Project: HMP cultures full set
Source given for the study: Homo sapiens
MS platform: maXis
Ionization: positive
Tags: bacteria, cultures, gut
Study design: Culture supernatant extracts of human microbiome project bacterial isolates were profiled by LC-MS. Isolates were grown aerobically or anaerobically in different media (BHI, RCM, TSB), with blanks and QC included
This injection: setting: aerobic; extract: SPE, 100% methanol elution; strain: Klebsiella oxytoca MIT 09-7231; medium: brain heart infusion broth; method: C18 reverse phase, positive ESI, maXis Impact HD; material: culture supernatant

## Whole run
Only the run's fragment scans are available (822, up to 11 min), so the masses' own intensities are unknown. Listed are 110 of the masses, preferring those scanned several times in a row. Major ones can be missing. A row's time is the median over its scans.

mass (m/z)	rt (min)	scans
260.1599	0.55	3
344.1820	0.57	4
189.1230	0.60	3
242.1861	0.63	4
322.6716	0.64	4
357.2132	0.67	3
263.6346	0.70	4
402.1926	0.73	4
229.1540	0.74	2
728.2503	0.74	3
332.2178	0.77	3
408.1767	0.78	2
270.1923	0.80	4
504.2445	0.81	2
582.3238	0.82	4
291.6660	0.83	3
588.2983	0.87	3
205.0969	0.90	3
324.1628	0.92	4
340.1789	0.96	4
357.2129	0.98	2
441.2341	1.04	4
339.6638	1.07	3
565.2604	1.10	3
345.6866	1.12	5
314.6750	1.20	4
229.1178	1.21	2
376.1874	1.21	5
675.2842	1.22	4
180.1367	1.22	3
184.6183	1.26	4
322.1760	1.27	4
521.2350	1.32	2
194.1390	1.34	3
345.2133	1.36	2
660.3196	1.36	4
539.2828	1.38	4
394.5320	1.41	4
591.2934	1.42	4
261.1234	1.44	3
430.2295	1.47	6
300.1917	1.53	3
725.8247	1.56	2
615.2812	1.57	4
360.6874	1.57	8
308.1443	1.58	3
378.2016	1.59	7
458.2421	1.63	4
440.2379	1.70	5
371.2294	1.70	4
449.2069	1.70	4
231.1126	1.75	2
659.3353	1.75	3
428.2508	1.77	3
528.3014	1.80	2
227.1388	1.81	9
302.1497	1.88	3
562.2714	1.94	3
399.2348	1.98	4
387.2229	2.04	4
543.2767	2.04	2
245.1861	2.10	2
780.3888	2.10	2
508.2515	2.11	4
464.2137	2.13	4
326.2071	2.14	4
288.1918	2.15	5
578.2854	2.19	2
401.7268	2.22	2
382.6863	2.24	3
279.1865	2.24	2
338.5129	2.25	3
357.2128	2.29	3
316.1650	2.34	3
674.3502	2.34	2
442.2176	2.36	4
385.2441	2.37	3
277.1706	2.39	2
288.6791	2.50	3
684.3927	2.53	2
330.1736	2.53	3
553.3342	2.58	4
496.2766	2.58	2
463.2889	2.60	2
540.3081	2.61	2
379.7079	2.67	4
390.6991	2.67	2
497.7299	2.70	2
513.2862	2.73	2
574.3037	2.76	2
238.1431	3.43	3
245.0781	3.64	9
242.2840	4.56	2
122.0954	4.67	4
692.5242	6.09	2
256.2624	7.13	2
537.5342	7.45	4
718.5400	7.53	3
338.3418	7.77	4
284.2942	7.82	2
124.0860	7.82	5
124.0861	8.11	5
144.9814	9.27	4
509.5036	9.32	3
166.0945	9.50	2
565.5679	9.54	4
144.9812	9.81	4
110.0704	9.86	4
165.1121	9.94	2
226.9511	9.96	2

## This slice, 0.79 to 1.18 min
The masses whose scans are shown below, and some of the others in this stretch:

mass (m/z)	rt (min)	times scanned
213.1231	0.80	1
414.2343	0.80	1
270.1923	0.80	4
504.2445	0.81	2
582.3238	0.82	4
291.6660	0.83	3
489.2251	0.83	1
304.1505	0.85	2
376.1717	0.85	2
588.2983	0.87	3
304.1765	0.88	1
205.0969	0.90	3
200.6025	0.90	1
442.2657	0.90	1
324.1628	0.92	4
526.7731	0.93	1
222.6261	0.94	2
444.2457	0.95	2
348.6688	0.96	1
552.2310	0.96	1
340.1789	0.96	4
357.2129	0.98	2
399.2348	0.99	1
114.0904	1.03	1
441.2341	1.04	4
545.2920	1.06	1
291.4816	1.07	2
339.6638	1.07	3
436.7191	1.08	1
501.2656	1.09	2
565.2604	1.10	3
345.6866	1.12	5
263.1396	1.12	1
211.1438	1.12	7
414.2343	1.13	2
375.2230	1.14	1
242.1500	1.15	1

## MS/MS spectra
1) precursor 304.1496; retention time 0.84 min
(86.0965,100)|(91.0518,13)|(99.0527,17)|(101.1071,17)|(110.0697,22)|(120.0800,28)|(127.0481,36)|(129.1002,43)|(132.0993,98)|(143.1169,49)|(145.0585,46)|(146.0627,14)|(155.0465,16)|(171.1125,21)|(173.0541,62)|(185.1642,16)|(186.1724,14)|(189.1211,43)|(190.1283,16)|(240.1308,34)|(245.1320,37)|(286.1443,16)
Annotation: C12H22N3O6+; most likely C12H21N3O6 as [M+H]+. No structure assigned.

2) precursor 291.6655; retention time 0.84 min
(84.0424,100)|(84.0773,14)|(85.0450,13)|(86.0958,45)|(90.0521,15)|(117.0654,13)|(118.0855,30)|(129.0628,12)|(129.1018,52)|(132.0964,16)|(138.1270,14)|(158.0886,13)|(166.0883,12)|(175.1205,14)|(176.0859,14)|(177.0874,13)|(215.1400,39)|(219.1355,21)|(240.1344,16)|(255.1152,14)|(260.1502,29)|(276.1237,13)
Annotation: Fragments with one fitting formula: 86.0958 C5H12N+. No formula scored well. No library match.

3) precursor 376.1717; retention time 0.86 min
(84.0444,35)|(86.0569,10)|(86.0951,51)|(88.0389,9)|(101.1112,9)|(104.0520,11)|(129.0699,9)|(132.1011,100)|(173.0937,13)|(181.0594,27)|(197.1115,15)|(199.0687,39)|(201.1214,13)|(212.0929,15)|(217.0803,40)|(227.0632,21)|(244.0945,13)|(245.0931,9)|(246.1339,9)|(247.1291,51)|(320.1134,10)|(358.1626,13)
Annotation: Tentative composition C15H26N3O8+. Confidence 0.54.
Structure candidates for C15H25N3O8 [M+H]+, most likely first:
- Glu-Asp-Leu, CC(C)CC(NC(=O)C(CC(=O)O)NC(=O)C(N)CCC(=O)O)C(=O)O: 0.18
- Glu-Asp-Ile, CCC(C)C(NC(=O)C(CC(=O)O)NC(=O)C(N)CCC(=O)O)C(=O)O: 0.10
- Asp-Glu-Ile, CCC(C)C(NC(=O)C(CCC(=O)O)NC(=O)C(N)CC(=O)O)C(=O)O: 0.08
- something else: 0.64
Annotated peaks:
- m/z 84.0444 C4H6NO+
- m/z 86.0951 C5H12N+
- m/z 88.0389 C3H6NO2+
- m/z 129.0699 C10H9+
- m/z 132.1011 C6H14NO2+
- m/z 173.0937 C10H11N3+•
- m/z 181.0594 C8H9N2O3+
- m/z 197.1115 C6H17N2O5+
- m/z 201.1214 C9H17N2O3+
- m/z 212.0929 C13H12N2O+•
- m/z 217.0803 C8H13N2O5+
- m/z 244.0945 C14H14NO3+
- m/z 245.0931 C13H13N2O3+
- m/z 246.1339 C11H20NO5+
- m/z 247.1291 C10H19N2O5+
- m/z 358.1626 C15H24N3O7+ (loss of H2O)

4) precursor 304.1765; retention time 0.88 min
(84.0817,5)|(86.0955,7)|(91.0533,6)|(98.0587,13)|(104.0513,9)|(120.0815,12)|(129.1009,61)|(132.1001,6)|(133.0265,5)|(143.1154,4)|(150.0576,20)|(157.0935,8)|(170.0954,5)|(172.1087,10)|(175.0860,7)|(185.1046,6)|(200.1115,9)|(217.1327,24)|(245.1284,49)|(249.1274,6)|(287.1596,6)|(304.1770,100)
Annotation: [M+H]+ of C15H21N5O2; a weak lead is N=C(N)NCCCC1NC(=O)C(Cc2ccccc2)NC1=O or something close to it. Confidence 0.53.
Annotated peaks:
- m/z 84.0817 C5H10N+
- m/z 86.0955 C5H12N+
- m/z 91.0533 C7H7+
- m/z 120.0815 C8H10N+
- m/z 129.1009 C6H13N2O+
- m/z 170.0954 C12H12N+
- m/z 172.1087 C7H14N3O2+
- m/z 175.0860 C10H11N2O+
- m/z 217.1327 C13H17N2O+ (loss of C2H5N3O)
- m/z 245.1284 C14H17N2O2+ (loss of CH5N3)
- m/z 304.1770 precursor

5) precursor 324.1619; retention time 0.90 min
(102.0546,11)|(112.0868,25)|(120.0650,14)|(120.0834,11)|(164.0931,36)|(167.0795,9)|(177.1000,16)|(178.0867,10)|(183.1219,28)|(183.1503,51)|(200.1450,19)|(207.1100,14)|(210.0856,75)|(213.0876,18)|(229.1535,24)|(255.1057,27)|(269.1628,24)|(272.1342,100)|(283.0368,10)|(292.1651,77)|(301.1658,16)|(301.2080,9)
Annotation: Tentative composition C20H22NO3+. A better scan would help confirm this. Some main peaks are unassigned, so the spectrum may be mixed.

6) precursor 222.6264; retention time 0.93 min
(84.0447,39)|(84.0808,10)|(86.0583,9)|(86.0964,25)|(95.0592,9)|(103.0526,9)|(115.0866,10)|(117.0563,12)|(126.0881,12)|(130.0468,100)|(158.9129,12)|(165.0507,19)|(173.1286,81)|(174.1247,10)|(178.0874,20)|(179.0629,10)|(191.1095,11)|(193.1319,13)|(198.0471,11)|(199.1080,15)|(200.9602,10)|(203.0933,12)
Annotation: No formula scored well. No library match.

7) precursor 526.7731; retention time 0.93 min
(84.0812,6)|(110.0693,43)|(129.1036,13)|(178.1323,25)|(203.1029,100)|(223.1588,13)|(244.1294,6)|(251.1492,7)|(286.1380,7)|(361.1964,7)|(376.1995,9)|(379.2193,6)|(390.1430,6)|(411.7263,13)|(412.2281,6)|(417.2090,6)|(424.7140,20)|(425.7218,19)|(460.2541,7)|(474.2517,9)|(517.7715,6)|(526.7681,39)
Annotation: Fragments with one fitting formula: 84.0812 C5H10N+. No formula scored well. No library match.

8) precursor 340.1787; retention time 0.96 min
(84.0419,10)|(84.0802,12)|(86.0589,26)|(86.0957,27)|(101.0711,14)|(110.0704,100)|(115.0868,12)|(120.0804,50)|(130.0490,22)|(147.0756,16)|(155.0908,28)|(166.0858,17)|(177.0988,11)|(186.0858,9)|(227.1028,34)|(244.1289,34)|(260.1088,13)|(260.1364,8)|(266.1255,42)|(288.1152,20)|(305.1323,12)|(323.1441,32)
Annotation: Likely Alogliptin, Cn1c(=O)cc(N2CCCC(N)C2)n(Cc2ccccc2C#N)c1=O or a close isomer (C18H21N5O2, [M+H]+). A better scan would help confirm this. Confidence 0.73.
Structure candidates for C18H21N5O2 [M+H]+, most likely first:
- Alogliptin, Cn1c(=O)cc(N2CCCC(N)C2)n(Cc2ccccc2C#N)c1=O: 0.42
- something else: 0.58
Annotated peaks:
- m/z 84.0802 C5H10N+
- m/z 86.0589 C4H8NO+
- m/z 86.0957 C5H12N+
- m/z 101.0711 C4H9N2O+
- m/z 110.0704 C5H8N3+
- m/z 115.0868 C5H11N2O+
- m/z 120.0804 C8H10N+
- m/z 166.0858 C9H12NO2+

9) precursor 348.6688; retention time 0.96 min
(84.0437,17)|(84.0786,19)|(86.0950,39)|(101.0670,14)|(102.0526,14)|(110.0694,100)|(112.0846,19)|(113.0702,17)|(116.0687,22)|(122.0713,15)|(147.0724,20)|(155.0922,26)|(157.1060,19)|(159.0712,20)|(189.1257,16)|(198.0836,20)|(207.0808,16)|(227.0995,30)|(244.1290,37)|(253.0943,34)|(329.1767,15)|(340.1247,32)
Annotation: Fragments with one fitting formula: 113.0702 C5H9N2O+, 86.0950 C5H12N+, 84.0437 C4H6NO+. No formula scored well. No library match.

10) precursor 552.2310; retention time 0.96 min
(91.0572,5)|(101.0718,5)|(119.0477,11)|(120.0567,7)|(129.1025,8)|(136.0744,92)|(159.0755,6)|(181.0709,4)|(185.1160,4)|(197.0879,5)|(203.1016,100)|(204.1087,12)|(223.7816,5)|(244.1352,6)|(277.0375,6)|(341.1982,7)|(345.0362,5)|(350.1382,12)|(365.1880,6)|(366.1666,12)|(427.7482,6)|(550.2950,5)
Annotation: Tentative composition C24H34N5O10+. Confidence 0.54.
Annotated peaks:
- m/z 101.0718 C4H9N2O+
- m/z 129.1025 C6H13N2O+
- m/z 136.0744 C8H10NO+
- m/z 159.0755 C6H11N2O3+
- m/z 185.1160 C10H17O3+
- m/z 197.0879 C4H13N4O5+
- m/z 203.1016 C8H15N2O4+
- m/z 204.1087 C6H14N5O3+
- m/z 341.1982 C19H25N4O2+
- m/z 350.1382 C21H20NO4+
- m/z 365.1880 C15H29N2O8+

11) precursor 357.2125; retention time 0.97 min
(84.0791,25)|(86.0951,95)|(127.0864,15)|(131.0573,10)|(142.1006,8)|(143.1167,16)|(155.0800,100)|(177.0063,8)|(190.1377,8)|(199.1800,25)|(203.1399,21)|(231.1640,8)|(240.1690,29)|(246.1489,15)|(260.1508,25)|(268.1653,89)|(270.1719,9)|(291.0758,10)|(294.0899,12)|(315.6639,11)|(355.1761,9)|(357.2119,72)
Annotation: Tentative composition C16H29N4O5+. A better scan would help confirm this. Confidence 0.79.
Annotated peaks:
- m/z 86.0951 C5H12N+
- m/z 127.0864 C6H11N2O+
- m/z 143.1167 C7H15N2O+
- m/z 155.0800 C7H11N2O2+
- m/z 199.1800 C11H23N2O+
- m/z 203.1399 C9H19N2O3+
- m/z 240.1690 C12H22N3O2+
- m/z 246.1489 C15H20NO2+
- m/z 260.1508 C15H20N2O2+•
- m/z 268.1653 C13H22N3O3+ (loss of C3H7NO2)
- m/z 357.2119 precursor

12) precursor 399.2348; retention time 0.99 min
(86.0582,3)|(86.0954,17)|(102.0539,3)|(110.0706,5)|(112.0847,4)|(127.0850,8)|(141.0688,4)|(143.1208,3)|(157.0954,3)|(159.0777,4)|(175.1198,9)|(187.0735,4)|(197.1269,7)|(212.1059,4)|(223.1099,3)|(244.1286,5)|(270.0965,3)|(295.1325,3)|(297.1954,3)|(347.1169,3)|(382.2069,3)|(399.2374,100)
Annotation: C17H31N6O5+; most likely C17H30N6O5 as [M+H]+. No structure assigned. A better scan would help confirm this. Confidence 0.86.
Structure candidates for C17H30N6O5 [M+H]+, most likely first:
- CC(C)CC(NC(=O)C1CCC(=O)N1)C(=O)NC(CCCN=C(N)N)C(=O)O: 0.12
- Pyroglutamylisoleucylarginine, CCC(C)C(NC(=O)C1CCC(=O)N1)C(=O)NC(CCCN=C(N)N)C(=O)O: 0.05
- something else: 0.83
Annotated peaks:
- m/z 86.0954 C5H12N+
- m/z 102.0539 C4H8NO2+
- m/z 110.0706 C5H8N3+
- m/z 141.0688 C11H9+
- m/z 159.0777 C9H9N3+•
- m/z 197.1269 C10H17N2O2+
- m/z 212.1059 C14H14NO+
- m/z 244.1286 C10H18N3O4+
- m/z 270.0965 C10H14N4O5+•
- m/z 382.2069 C17H28N5O5+ (loss of NH3)
- m/z 399.2374 precursor

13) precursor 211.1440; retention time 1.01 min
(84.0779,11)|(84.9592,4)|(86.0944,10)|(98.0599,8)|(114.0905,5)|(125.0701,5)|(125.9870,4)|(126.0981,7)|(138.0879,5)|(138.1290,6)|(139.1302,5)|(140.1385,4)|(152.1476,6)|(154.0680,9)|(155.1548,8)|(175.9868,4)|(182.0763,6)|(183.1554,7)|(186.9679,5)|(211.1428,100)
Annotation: Composition C11H19N2O2+; not identified further.

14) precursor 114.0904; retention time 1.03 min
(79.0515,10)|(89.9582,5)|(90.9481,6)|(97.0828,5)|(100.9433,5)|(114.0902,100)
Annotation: Composition C6H12NO+; not identified further. A better scan would help confirm this.

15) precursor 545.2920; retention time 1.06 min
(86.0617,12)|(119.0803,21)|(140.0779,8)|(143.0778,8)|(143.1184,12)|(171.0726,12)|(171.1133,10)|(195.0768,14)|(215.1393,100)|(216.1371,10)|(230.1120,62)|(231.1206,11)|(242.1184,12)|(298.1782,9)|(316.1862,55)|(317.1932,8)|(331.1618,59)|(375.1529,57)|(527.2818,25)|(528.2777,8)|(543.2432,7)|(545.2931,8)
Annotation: C23H41N6O9+; most likely C23H40N6O9 as [M+H]+. No structure assigned. Confidence 0.80.
Structure candidates for C23H40N6O9 [M+H]+, most likely first:
- CC(C)C(NC(=O)C1CCCN1C(=O)C(NC(=O)C(CCC(N)=O)NC(=O)C(N)C(C)O)C(C)O)C(=O)O (in silico): 0.12
- something else: 0.88
Annotated peaks:
- m/z 119.0803 C4H11N2O2+
- m/z 143.1184 C7H15N2O+
- m/z 171.1133 C8H15N2O2+
- m/z 195.0768 C9H11N2O3+
- m/z 215.1393 C10H19N2O3+
- m/z 216.1371 C14H18NO+
- m/z 230.1120 C9H16N3O4+
- m/z 242.1184 C15H16NO2+
- m/z 298.1782 C19H24NO2+
- m/z 316.1862 C14H26N3O5+
- m/z 375.1529 C14H23N4O8+
- m/z 527.2818 C23H39N6O8+ (loss of H2O)
- m/z 545.2931 precursor

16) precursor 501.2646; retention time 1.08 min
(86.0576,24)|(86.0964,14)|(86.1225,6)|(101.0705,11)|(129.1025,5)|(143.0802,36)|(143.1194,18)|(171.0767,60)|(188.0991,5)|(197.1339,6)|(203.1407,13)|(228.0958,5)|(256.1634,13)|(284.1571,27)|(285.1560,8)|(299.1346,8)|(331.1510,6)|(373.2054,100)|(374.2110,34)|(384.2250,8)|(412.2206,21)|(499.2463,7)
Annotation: C21H37N6O8+; most likely C21H36N6O8 as [M+H]+. No structure assigned. Confidence 0.77.
Annotated peaks:
- m/z 86.0964 C5H12N+
- m/z 101.0705 C4H9N2O+
- m/z 129.1025 C6H13N2O+
- m/z 143.0802 C6H11N2O2+
- m/z 171.0767 C7H11N2O3+
- m/z 203.1407 C12H17N3+•
- m/z 285.1560 C12H21N4O4+
- m/z 299.1346 C12H19N4O5+
- m/z 384.2250 C17H30N5O5+

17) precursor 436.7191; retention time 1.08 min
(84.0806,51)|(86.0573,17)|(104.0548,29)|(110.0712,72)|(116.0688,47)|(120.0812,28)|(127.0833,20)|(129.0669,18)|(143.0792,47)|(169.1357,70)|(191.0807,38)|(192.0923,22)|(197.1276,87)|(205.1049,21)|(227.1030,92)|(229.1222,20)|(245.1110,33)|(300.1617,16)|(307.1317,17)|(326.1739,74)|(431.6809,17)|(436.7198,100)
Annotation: Fragments with one fitting formula: 120.0812 C8H10N+, 84.0806 C5H10N+. No formula scored well. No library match.

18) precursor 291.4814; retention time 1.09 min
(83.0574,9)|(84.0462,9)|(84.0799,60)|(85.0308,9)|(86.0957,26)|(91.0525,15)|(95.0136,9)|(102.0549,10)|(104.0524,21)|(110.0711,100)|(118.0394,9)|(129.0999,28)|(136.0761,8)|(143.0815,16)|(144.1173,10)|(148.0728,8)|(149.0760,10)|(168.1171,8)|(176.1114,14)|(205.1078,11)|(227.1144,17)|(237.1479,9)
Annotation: Fragments with one fitting formula: 86.0957 C5H12N+, 84.0799 C5H10N+. No formula scored well. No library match.

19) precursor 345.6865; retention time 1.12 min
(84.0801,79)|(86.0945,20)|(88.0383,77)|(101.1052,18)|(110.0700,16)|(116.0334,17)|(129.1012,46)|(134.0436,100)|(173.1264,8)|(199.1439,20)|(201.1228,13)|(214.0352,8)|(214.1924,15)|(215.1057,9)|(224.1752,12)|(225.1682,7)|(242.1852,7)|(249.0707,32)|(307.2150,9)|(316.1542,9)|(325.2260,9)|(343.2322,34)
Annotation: Fragments with one fitting formula: 116.0334 C4H6NO3+, 88.0383 C3H6NO2+, 84.0801 C5H10N+. No formula scored well. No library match.

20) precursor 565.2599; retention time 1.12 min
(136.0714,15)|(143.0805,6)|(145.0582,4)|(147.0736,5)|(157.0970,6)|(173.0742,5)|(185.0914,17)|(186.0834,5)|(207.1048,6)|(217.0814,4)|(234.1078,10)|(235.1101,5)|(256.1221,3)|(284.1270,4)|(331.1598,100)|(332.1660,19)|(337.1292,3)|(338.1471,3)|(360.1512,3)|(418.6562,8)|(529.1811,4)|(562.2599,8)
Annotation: C25H37N6O9+; most likely C25H36N6O9 as [M+H]+. No structure assigned. Confidence 0.93. Class: Polypeptides. A better scan would help confirm this.
Structure candidates for C25H36N6O9 [M+H]+, most likely first:
- CC(N)C(=O)NC(Cc1ccc(O)cc1)C(=O)N1CCCC1C(=O)NC(CO)C(=O)NCC(=O)NC(C)C(=O)O (in silico): 0.09
- CC(NC(=O)CNC(=O)C(CO)NC(=O)C1CCCN1C(=O)C(C)NC(=O)C(N)Cc1ccc(O)cc1)C(=O)O (in silico): 0.03
- something else: 0.88
Annotated peaks:
- m/z 136.0714 C3H10N3O3+
- m/z 143.0805 C6H11N2O2+
- m/z 157.0970 C7H13N2O2+
- m/z 185.0914 C8H13N2O3+
- m/z 234.1078 C8H16N3O5+
- m/z 235.1101 C17H15O+
- m/z 284.1270 C17H18NO3+
- m/z 331.1598 C13H23N4O6+

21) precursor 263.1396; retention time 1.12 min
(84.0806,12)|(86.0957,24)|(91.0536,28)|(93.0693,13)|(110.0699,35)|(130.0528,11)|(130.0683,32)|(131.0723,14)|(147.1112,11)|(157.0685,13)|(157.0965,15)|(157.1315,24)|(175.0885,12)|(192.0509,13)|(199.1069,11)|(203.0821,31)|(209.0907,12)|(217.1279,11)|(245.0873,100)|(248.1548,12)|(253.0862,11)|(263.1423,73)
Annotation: Fragments with one fitting formula: 147.1112 C6H15N2O2+, 93.0693 C7H9+, 91.0536 C7H7+, 86.0957 C5H12N+, 84.0806 C5H10N+. No formula scored well. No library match.

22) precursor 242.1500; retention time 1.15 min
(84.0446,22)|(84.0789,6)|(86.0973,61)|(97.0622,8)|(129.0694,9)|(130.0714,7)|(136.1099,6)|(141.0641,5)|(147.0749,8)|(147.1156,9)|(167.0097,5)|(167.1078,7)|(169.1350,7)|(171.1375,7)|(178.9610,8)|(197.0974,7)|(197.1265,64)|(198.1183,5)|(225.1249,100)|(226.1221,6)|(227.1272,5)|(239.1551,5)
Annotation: Tentative composition C11H20N3O3+. A better scan would help confirm this. Confidence 0.87.
Annotated peaks:
- m/z 84.0446 C4H6NO+
- m/z 86.0973 C5H12N+
- m/z 129.0694 C10H9+
- m/z 147.0749 C5H11N2O3+ (loss of C6H9N)
- m/z 171.1375 C10H19O2+ (loss of CHN3O)
- m/z 197.1265 C10H17N2O2+ (loss of CH3NO)

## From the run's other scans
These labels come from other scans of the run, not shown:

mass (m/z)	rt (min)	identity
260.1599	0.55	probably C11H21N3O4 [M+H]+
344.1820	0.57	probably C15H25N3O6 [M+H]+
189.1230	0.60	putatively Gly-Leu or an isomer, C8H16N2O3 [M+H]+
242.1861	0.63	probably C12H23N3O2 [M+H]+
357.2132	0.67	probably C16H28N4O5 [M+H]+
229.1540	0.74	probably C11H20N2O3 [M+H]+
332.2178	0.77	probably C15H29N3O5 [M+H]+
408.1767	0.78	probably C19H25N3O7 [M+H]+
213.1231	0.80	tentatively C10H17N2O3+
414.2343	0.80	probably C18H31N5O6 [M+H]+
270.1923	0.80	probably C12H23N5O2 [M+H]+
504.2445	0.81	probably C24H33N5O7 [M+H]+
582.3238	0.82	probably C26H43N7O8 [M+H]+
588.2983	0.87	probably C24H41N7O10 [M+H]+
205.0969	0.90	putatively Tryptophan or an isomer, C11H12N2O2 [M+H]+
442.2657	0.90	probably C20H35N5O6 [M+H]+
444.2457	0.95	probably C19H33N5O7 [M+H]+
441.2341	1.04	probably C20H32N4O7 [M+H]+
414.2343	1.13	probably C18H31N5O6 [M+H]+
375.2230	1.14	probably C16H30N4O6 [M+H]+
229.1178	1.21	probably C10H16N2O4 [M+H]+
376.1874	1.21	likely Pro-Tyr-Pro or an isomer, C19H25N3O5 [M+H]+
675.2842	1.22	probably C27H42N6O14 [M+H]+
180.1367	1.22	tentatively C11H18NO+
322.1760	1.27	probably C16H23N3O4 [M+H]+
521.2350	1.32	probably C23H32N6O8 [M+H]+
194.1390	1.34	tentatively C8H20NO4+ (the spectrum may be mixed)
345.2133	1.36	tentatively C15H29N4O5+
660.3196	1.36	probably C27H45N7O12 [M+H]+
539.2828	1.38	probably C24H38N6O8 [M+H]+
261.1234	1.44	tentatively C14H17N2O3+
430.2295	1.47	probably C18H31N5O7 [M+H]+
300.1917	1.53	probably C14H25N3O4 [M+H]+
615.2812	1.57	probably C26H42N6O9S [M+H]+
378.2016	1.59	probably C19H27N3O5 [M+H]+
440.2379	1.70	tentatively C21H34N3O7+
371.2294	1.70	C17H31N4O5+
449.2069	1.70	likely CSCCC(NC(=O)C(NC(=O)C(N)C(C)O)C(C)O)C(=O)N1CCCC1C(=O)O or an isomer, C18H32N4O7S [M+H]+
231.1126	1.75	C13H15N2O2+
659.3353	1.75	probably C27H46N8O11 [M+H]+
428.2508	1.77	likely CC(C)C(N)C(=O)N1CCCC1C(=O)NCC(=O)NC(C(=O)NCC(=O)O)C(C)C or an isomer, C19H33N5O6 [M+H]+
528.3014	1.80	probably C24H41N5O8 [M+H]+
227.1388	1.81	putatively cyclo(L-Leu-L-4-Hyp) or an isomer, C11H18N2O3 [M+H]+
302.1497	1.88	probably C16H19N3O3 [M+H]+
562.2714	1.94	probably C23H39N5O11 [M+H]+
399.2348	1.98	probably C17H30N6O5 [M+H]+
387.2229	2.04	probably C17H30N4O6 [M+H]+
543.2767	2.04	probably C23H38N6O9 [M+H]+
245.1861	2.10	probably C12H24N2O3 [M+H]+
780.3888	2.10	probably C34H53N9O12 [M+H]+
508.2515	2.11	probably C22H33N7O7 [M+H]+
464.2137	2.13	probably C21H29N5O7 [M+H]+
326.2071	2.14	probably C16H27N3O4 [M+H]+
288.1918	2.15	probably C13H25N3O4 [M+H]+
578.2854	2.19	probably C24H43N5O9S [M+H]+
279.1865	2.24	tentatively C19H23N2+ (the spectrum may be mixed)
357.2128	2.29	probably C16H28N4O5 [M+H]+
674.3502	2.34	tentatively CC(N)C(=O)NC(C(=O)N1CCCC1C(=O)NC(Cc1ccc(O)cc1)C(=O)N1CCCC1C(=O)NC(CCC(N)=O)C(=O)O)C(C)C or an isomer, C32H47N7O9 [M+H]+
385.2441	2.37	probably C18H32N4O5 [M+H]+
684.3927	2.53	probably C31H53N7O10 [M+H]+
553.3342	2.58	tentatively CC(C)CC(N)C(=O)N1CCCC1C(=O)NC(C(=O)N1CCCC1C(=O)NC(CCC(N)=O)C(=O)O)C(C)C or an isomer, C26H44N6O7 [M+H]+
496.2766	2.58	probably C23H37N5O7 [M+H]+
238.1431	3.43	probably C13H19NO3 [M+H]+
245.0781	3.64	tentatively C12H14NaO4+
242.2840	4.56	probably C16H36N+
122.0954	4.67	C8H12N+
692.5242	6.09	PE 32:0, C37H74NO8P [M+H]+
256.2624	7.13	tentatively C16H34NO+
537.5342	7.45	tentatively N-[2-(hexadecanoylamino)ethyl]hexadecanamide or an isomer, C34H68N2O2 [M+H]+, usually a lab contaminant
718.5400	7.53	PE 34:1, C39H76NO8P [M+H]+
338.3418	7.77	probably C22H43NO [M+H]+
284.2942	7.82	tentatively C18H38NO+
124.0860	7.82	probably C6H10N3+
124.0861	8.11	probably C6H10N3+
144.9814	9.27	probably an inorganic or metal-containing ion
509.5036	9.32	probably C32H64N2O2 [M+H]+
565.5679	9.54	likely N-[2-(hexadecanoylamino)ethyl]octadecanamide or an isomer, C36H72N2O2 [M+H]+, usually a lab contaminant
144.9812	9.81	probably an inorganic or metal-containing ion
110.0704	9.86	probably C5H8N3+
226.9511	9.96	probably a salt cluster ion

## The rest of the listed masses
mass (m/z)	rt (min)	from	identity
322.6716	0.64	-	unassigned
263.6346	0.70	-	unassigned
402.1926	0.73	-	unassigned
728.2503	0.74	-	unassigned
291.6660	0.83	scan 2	unassigned
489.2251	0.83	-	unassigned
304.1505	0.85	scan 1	probably C12H21N3O6 [M+H]+
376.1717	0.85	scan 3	tentatively C15H26N3O8+
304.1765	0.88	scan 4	tentatively N=C(N)NCCCC1NC(=O)C(Cc2ccccc2)NC1=O or an isomer, C15H21N5O2 [M+H]+
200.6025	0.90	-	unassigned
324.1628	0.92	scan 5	tentatively C20H22NO3+ (the spectrum may be mixed)
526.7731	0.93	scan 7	unassigned
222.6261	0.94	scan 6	unassigned
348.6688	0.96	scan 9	unassigned
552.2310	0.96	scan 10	tentatively C24H34N5O10+
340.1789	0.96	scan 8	likely Alogliptin or an isomer, C18H21N5O2 [M+H]+
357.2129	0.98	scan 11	tentatively C16H29N4O5+
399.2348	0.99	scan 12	probably C17H30N6O5 [M+H]+
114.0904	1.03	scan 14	probably C6H12NO+
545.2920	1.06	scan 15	probably C23H40N6O9 [M+H]+
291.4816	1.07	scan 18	unassigned
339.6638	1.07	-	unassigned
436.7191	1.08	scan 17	unassigned
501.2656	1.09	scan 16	probably C21H36N6O8 [M+H]+
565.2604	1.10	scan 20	probably C25H36N6O9 [M+H]+
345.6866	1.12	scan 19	unassigned
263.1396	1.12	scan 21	unassigned
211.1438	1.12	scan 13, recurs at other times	probably C11H19N2O2+ (perhaps background, or a peak's tail)
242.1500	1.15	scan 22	tentatively C11H20N3O3+
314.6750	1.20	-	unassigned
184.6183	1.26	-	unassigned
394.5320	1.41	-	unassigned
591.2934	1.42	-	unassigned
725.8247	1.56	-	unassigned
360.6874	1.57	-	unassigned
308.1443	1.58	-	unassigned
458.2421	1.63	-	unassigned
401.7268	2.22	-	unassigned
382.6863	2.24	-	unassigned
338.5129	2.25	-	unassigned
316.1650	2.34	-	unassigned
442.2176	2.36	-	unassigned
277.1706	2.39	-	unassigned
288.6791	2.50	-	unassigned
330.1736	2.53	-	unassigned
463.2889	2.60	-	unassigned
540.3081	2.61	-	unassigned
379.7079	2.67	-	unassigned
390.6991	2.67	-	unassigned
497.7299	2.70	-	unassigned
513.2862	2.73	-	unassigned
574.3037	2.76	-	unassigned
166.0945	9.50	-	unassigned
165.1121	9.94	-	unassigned